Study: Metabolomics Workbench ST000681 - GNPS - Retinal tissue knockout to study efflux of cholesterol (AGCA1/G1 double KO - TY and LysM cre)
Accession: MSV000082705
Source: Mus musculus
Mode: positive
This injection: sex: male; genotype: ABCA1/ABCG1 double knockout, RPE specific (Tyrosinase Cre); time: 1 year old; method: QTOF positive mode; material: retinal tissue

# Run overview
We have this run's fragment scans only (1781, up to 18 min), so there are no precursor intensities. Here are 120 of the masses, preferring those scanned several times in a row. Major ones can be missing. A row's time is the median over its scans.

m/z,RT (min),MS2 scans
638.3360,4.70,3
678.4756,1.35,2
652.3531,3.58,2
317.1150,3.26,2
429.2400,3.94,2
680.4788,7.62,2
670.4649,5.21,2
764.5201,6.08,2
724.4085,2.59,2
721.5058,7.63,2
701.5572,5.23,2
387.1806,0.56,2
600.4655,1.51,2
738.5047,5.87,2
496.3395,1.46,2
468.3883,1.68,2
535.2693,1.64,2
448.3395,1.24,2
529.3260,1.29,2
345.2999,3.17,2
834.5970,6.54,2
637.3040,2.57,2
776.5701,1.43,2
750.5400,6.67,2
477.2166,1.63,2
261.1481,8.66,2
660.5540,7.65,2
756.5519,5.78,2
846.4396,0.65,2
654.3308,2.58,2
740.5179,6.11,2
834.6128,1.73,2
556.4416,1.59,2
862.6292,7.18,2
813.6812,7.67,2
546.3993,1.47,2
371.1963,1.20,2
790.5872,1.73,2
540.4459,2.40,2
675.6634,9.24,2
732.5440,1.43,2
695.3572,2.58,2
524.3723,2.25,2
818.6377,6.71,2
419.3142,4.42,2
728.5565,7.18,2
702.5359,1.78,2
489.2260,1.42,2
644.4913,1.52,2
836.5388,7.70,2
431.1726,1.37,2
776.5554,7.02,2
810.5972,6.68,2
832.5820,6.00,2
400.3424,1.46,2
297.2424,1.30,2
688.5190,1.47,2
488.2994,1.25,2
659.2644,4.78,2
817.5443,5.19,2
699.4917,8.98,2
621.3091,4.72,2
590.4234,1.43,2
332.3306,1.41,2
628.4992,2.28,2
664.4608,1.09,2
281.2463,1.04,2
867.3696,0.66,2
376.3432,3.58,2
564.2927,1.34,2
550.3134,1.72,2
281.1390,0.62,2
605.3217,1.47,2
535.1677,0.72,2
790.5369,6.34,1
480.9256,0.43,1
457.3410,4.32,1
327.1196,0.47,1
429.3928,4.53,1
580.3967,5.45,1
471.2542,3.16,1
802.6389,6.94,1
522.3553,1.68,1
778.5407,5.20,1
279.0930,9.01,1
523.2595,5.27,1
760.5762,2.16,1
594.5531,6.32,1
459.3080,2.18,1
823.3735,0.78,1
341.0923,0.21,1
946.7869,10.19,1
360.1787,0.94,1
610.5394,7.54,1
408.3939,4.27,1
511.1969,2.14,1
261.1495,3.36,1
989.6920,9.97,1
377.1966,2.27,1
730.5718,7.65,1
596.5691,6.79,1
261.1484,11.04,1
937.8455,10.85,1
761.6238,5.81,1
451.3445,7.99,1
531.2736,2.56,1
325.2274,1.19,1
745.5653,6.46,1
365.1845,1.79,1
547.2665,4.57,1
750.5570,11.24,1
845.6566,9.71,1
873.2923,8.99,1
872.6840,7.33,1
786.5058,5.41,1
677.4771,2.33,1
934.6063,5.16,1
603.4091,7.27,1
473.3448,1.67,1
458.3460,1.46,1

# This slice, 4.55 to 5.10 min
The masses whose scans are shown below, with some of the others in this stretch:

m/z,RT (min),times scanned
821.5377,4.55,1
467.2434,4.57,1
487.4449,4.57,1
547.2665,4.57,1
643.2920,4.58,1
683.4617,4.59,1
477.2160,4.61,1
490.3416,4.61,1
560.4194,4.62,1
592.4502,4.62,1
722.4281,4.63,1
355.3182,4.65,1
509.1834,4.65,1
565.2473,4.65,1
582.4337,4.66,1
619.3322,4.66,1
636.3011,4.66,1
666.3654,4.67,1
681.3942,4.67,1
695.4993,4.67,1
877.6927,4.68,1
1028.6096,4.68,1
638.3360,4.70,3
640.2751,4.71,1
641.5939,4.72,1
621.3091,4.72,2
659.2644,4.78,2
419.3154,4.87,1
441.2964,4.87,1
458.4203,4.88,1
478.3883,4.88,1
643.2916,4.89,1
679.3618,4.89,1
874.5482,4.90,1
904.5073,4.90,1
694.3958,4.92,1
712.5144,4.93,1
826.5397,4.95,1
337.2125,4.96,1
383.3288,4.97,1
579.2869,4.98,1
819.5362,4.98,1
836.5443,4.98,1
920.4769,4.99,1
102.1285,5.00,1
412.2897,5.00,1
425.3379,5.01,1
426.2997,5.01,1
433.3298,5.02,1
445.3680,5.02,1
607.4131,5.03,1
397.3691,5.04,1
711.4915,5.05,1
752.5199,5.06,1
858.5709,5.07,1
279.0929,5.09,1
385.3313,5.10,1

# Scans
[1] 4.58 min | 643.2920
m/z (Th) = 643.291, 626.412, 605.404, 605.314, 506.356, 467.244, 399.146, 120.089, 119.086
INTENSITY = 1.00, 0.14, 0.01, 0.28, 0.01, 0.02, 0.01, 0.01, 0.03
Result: Tentative composition C33H50NaO7P2+. A better scan would help confirm this.

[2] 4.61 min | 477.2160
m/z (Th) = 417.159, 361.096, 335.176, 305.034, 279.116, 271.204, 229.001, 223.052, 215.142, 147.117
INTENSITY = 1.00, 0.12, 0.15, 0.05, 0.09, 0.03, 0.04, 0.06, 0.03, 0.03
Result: Tentative formulas, best first: C31H29N2O3+ 0.16.

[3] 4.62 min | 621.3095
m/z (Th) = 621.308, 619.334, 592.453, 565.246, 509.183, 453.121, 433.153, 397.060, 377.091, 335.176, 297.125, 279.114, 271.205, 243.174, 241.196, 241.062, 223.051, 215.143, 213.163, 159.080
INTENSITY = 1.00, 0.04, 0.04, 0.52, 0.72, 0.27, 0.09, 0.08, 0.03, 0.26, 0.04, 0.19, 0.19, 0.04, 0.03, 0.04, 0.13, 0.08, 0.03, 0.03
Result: Ion C33H51O7P2+, likely [M+H]+ of C33H50O7P2; structure open. (p = 0.95).
Fragment ions: 621.308: C33H51O7P2+ (precursor) | 565.246: C29H43O7P2+ (C4H8 lost) | 509.183: C25H35O7P2+ (C8H16 lost) | 453.121: C21H27O7P2+ (C12H24 lost) | 433.153: C19H31O7P2+ (C14H20 lost) | 397.060: C17H19O7P2+ | 377.091: C15H23O7P2+ | 297.125: C15H22O4P+ | 271.205: C19H27O+ | 243.174: C17H23O+ | 241.196: C18H25+ | 241.062: C11H14O4P+ | 215.143: C15H19O+ | 213.163: C16H21+

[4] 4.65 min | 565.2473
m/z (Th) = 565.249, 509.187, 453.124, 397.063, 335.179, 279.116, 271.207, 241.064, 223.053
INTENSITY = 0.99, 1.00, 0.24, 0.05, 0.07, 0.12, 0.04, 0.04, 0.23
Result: Tentative composition C29H43O7P2+. (p = 0.58).
Fragment ions: 565.249: C29H43O7P2+ (precursor) | 509.187: C25H35O7P2+ (C4H8 lost) | 453.124: C21H27O7P2+ (C8H16 lost) | 397.063: C17H19O7P2+ (C12H24 lost) | 271.207: C19H27O+ | 223.053: C11H12O3P+

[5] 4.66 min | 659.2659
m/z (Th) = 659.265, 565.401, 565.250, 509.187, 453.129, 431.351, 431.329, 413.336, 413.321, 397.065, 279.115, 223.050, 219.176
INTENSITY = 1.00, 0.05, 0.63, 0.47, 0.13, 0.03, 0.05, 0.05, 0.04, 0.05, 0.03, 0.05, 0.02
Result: Appears at about the same time as scan 3, and together they fit one molecule, C33H50O7P2, as [M+H]+ there and [M+K]+ here. The ion is then C33H50KO7P2+.

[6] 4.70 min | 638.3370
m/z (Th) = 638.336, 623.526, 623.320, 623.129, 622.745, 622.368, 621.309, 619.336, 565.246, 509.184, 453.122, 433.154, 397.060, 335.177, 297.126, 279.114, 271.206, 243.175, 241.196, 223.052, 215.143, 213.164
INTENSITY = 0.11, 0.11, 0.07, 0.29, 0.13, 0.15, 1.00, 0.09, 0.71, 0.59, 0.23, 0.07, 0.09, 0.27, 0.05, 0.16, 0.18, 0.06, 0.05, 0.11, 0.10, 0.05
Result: Comes out with scan 3, and the two masses fit one molecule, C33H50O7P2, as [M+H]+ there and [M+NH4]+ here. So this ion is probably C33H54NO7P2+.
Fragment ions: 638.336: C33H54NO7P2+ (precursor) | 621.309: C33H51O7P2+ (NH3 lost) | 565.246: C29H43O7P2+ (C4H11N lost) | 509.184: C25H35O7P2+ (C8H19N lost) | 453.122: C21H27O7P2+ (C12H27N lost) | 433.154: C19H31O7P2+ | 397.060: C17H19O7P2+ | 271.206: C19H27O+ | 243.175: C17H23O+ | 241.196: C18H25+ | 215.143: C15H19O+ | 213.164: C16H21+
Ranked candidates for C33H50O7P2 [M+NH4]+: CC(C)(C)c1ccc(OP2OCC3(CO2)COP(=O)(Oc2ccc(C(C)(C)C)cc2C(C)(C)C)OC3)c(C(C)(C)C)c1: 0.39 | none of these: 0.61

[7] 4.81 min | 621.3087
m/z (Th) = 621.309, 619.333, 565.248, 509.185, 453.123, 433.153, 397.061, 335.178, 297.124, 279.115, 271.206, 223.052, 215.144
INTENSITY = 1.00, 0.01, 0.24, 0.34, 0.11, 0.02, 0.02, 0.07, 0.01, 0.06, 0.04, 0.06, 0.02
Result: Ion C33H51O7P2+, likely [M+H]+ of C33H50O7P2; structure open. (p = 0.94).
Fragment ions: 621.309: C33H51O7P2+ (precursor) | 565.248: C29H43O7P2+ (C4H8 lost) | 509.185: C25H35O7P2+ (C8H16 lost) | 453.123: C21H27O7P2+ (C12H24 lost) | 433.153: C19H31O7P2+ (C14H20 lost) | 397.061: C17H19O7P2+ | 271.206: C19H27O+ | 223.052: C11H12O3P+ | 215.144: C15H19O+

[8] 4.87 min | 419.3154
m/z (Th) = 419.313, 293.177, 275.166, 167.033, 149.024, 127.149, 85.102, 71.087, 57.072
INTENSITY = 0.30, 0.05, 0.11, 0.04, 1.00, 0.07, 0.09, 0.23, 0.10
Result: Ion formula C26H43O4+; adduct and structure open. (p = 0.99).
Fragment ions: 419.313: C26H43O4+ (precursor) | 293.177: C17H25O4+ (C9H18 lost) | 275.166: C17H23O3+ (C9H20O lost) | 149.024: C8H5O3+ | 127.149: C9H19+ | 85.102: C6H13+

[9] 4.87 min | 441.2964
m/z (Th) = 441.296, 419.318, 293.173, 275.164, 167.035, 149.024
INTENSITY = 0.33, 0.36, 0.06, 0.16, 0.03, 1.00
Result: Tentative composition C26H42NaO4+. (p = 0.51).
Fragment ions: 441.296: C26H42NaO4+ (precursor) | 293.173: C15H26NaO4+ (C11H16 lost) | 149.024: C8H5O3+
Ranked candidates for C26H42O4 [M+Na]+: dinonyl benzene-1,4-dicarboxylate, CCCCCCCCCOC(=O)c1ccc(C(=O)OCCCCCCCCC)cc1: 0.08 | Diisononyl phthalate, CC(C)CCCCCCOC(=O)c1ccccc1C(=O)OCCCCCCC(C)C: 0.06 | none of these: 0.86

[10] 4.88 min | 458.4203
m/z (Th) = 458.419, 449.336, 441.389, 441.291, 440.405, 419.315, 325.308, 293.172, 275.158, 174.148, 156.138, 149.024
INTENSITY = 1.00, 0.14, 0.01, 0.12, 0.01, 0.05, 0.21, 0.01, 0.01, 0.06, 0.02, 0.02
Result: Ion formula C27H56NO4+; adduct and structure open. A better scan would help confirm this.

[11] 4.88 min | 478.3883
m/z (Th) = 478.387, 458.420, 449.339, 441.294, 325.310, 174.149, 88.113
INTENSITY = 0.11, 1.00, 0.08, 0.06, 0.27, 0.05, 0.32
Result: Tentative composition C29H52NO4+. A better scan would help confirm this. Some main peaks are unassigned, so the spectrum may be mixed.

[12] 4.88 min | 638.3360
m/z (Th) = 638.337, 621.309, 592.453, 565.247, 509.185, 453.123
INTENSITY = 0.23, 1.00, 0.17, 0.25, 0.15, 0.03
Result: This mass peaks at the same time as that of scan 3, and the two masses fit one molecule, C33H50O7P2, as [M+H]+ there and [M+NH4]+ here. That would make the ion C33H54NO7P2+.
Fragment ions: 638.337: C33H54NO7P2+ (precursor) | 621.309: C33H51O7P2+ (NH3 lost) | 565.247: C29H43O7P2+ (C4H11N lost) | 509.185: C25H35O7P2+ (C8H19N lost)
Ranked candidates for C33H50O7P2 [M+NH4]+: CC(C)(C)c1ccc(OP2OCC3(CO2)COP(=O)(Oc2ccc(C(C)(C)C)cc2C(C)(C)C)OC3)c(C(C)(C)C)c1: 0.39 | none of these: 0.61

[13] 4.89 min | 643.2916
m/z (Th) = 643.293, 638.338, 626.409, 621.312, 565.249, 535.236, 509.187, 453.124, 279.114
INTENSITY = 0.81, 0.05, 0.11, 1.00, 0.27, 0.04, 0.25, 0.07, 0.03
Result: Ion C33H50NaO7P2+, likely [M+Na]+ of C33H50O7P2; structure open.

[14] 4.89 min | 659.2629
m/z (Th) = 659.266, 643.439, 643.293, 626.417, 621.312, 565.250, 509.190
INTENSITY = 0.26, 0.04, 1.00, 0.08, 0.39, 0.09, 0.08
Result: This mass peaks at the same time as that of scan 3, and the two masses fit one molecule, C33H50O7P2, as [M+H]+ there and [M+K]+ here. The ion is then C33H50KO7P2+.

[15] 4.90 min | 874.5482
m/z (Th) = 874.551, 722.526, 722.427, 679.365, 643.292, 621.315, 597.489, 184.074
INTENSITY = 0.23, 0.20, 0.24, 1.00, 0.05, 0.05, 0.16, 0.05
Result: Tentative composition C45H81NO13P+. A better scan would help confirm this.

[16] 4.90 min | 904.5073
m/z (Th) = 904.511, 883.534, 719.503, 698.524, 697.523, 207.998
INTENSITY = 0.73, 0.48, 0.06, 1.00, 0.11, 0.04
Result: Tentative composition C50H76NNaO10P+. This ion alone may not settle the call.

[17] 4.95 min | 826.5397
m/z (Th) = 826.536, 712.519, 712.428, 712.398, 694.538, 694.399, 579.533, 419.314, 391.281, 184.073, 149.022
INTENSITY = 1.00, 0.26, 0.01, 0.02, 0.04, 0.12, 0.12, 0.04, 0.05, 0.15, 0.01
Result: Lipid: PC 40:10 (C48H76NO8P, [M+H]+). Only the total of carbons and double bonds is known.
Fragment ions: 826.536: C48H77NO8P+ (precursor) | 712.398: C40H59NO8P+ (C8H18 lost) | 579.533: C37H71O4+ | 419.314: C26H43O4+ | 184.073: C5H15NO4P+

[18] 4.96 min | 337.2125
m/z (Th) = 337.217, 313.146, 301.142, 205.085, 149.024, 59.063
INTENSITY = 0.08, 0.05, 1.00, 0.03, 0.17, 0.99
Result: Reads as metal adduct ion. (p = 0.54)

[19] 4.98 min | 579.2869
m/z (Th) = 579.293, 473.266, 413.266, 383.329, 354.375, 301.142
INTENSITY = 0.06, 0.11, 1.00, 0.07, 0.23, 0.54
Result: Tentative composition C32H44NaO8+. A better scan would help confirm this. (p = 0.90).
Fragment ions: 579.293: C32H44NaO8+ (precursor) | 301.142: C16H22NaO4+

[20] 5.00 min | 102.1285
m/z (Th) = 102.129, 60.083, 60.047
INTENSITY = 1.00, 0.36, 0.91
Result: Tentative composition C6H16N+.

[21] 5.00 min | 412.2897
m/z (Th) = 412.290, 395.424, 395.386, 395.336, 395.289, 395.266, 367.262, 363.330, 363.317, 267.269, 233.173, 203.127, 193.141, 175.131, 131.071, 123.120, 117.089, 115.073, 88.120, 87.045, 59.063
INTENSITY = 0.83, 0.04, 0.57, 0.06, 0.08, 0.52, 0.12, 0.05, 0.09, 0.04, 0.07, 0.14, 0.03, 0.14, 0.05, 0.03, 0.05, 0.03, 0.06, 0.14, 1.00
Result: Losses from the precursor: NH3 to 395.266. Low-mass fragments fit 87.045 C4H7O2+.

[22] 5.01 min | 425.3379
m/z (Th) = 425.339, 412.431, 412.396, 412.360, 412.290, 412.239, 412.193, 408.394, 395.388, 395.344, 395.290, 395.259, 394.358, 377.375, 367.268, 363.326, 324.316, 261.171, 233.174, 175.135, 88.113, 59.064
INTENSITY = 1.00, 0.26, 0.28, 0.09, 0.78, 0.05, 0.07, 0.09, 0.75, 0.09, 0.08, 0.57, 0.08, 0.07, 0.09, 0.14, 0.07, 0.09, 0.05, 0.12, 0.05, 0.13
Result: Low-mass fragments fit 88.113 C5H14N+.

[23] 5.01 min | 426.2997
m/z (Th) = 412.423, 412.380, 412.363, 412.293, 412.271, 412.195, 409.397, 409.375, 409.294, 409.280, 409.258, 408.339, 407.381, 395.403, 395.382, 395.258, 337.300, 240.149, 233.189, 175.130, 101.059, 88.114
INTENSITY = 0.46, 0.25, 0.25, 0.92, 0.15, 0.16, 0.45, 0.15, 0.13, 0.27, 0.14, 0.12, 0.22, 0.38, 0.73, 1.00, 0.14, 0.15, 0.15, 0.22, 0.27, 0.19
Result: Tentative composition C27H40NO3+.

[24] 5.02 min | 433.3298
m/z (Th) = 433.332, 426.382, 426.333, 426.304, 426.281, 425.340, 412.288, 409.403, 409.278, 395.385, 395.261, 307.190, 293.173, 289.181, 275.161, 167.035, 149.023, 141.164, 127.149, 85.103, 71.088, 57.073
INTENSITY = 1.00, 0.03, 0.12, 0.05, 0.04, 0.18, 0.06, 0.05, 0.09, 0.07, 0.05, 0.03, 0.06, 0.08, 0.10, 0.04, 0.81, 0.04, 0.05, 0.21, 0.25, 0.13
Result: Ion C27H45O4+, likely [M+H]+ of C27H44O4; structure open. A better scan would help confirm this. (p = 0.92).
Fragment ions: 433.332: C27H45O4+ (precursor) | 307.190: C18H27O4+ (C9H18 lost) | 289.181: C18H25O3+ (C9H20O lost) | 167.035: C8H7O4+ | 149.023: C8H5O3+ | 141.164: C10H21+ | 127.149: C9H19+ | 85.103: C6H13+
Ranked candidates for C27H44O4 [M+H]+: C=CC(C)(C)OC(=O)C(C)C1CCC2C3C(O)CC4CC(O)CCC4(C)C3CCC12C: 0.06 | 2-O-decyl 1-O-nonyl benzene-1,2-dicarboxylate, CCCCCCCCCCOC(=O)c1ccccc1C(=O)OCCCCCCCCC: 0.04 | none of these: 0.90

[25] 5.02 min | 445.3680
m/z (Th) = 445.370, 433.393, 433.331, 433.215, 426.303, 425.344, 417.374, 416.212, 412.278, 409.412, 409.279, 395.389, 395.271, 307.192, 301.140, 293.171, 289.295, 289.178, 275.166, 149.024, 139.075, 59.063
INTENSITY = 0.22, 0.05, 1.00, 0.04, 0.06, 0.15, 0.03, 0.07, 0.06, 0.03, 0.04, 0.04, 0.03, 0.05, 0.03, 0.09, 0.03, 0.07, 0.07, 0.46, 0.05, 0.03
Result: Tentative composition C29H49O3+. The call may need more than this one scan. Some main peaks are unassigned, so the spectrum may be mixed.

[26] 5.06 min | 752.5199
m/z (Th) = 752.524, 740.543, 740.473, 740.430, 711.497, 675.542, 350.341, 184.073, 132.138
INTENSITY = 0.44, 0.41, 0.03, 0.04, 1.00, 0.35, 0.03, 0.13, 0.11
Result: Ion C42H75NO8P+, likely [M+H-H2O]+ of C42H76NO9P; structure open. (p = 0.71).
Fragment ions: 752.524: C42H75NO8P+ (precursor) | 711.497: C40H72O8P+ (C2H3N lost) | 184.073: C5H15NO4P+ | 132.138: C7H18NO+

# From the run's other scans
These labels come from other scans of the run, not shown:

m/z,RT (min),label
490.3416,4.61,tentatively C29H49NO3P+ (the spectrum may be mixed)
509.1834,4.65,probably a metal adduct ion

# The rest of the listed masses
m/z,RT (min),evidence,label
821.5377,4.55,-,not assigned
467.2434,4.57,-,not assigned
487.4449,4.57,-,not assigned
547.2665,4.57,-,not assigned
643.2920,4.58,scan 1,tentatively C33H50NaO7P2+
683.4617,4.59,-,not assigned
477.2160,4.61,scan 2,not assigned
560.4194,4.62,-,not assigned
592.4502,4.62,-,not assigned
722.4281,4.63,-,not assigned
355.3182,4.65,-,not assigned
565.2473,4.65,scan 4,tentatively C29H43O7P2+
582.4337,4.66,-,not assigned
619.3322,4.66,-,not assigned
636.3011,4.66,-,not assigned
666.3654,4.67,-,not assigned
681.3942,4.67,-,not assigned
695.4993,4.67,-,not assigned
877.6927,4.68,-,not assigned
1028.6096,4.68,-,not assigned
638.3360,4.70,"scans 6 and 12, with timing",probably [M+NH4]+ of the molecule that gives 621.3091 (C33H50O7P2)
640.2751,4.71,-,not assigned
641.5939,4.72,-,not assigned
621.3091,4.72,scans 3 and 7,probably C33H50O7P2 [M+H]+
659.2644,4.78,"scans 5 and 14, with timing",probably [M+K]+ of the molecule that gives 621.3091 (C33H50O7P2)
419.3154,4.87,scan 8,C26H43O4+
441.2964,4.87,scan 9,tentatively C26H42NaO4+
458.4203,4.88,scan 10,probably C27H56NO4+
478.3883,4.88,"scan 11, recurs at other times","tentatively C29H52NO4+ (the spectrum may be mixed) (perhaps background, or a peak's tail)"
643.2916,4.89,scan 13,probably C33H50O7P2 [M+Na]+
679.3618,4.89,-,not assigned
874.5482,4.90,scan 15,tentatively C45H81NO13P+
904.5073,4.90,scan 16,tentatively C50H76NNaO10P+
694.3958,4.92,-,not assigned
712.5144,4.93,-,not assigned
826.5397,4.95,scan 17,"PC 40:10, C48H76NO8P [M+H]+"
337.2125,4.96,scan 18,probably a metal adduct ion
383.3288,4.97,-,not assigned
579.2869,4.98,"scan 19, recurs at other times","tentatively C32H44NaO8+ (perhaps background, or a peak's tail)"
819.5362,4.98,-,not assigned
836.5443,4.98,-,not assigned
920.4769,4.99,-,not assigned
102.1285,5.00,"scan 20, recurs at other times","tentatively C6H16N+ (perhaps background, or a peak's tail)"
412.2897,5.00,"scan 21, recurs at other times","not assigned (perhaps background, or a peak's tail)"
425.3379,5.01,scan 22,not assigned
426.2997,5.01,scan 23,tentatively C27H40NO3+
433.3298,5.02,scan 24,probably C27H44O4 [M+H]+
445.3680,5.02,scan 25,tentatively C29H49O3+ (the spectrum may be mixed)
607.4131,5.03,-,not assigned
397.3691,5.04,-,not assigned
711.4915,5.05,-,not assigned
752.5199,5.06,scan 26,probably C42H76NO9P [M+H-H2O]+
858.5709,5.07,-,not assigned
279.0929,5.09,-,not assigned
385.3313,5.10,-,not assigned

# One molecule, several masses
- At 4.72 min, 3 masses probably come from one molecule, C33H50O7P2: 621.3091 [M+H]+, 638.3360 [M+NH4]+ and 659.2644 [M+K]+.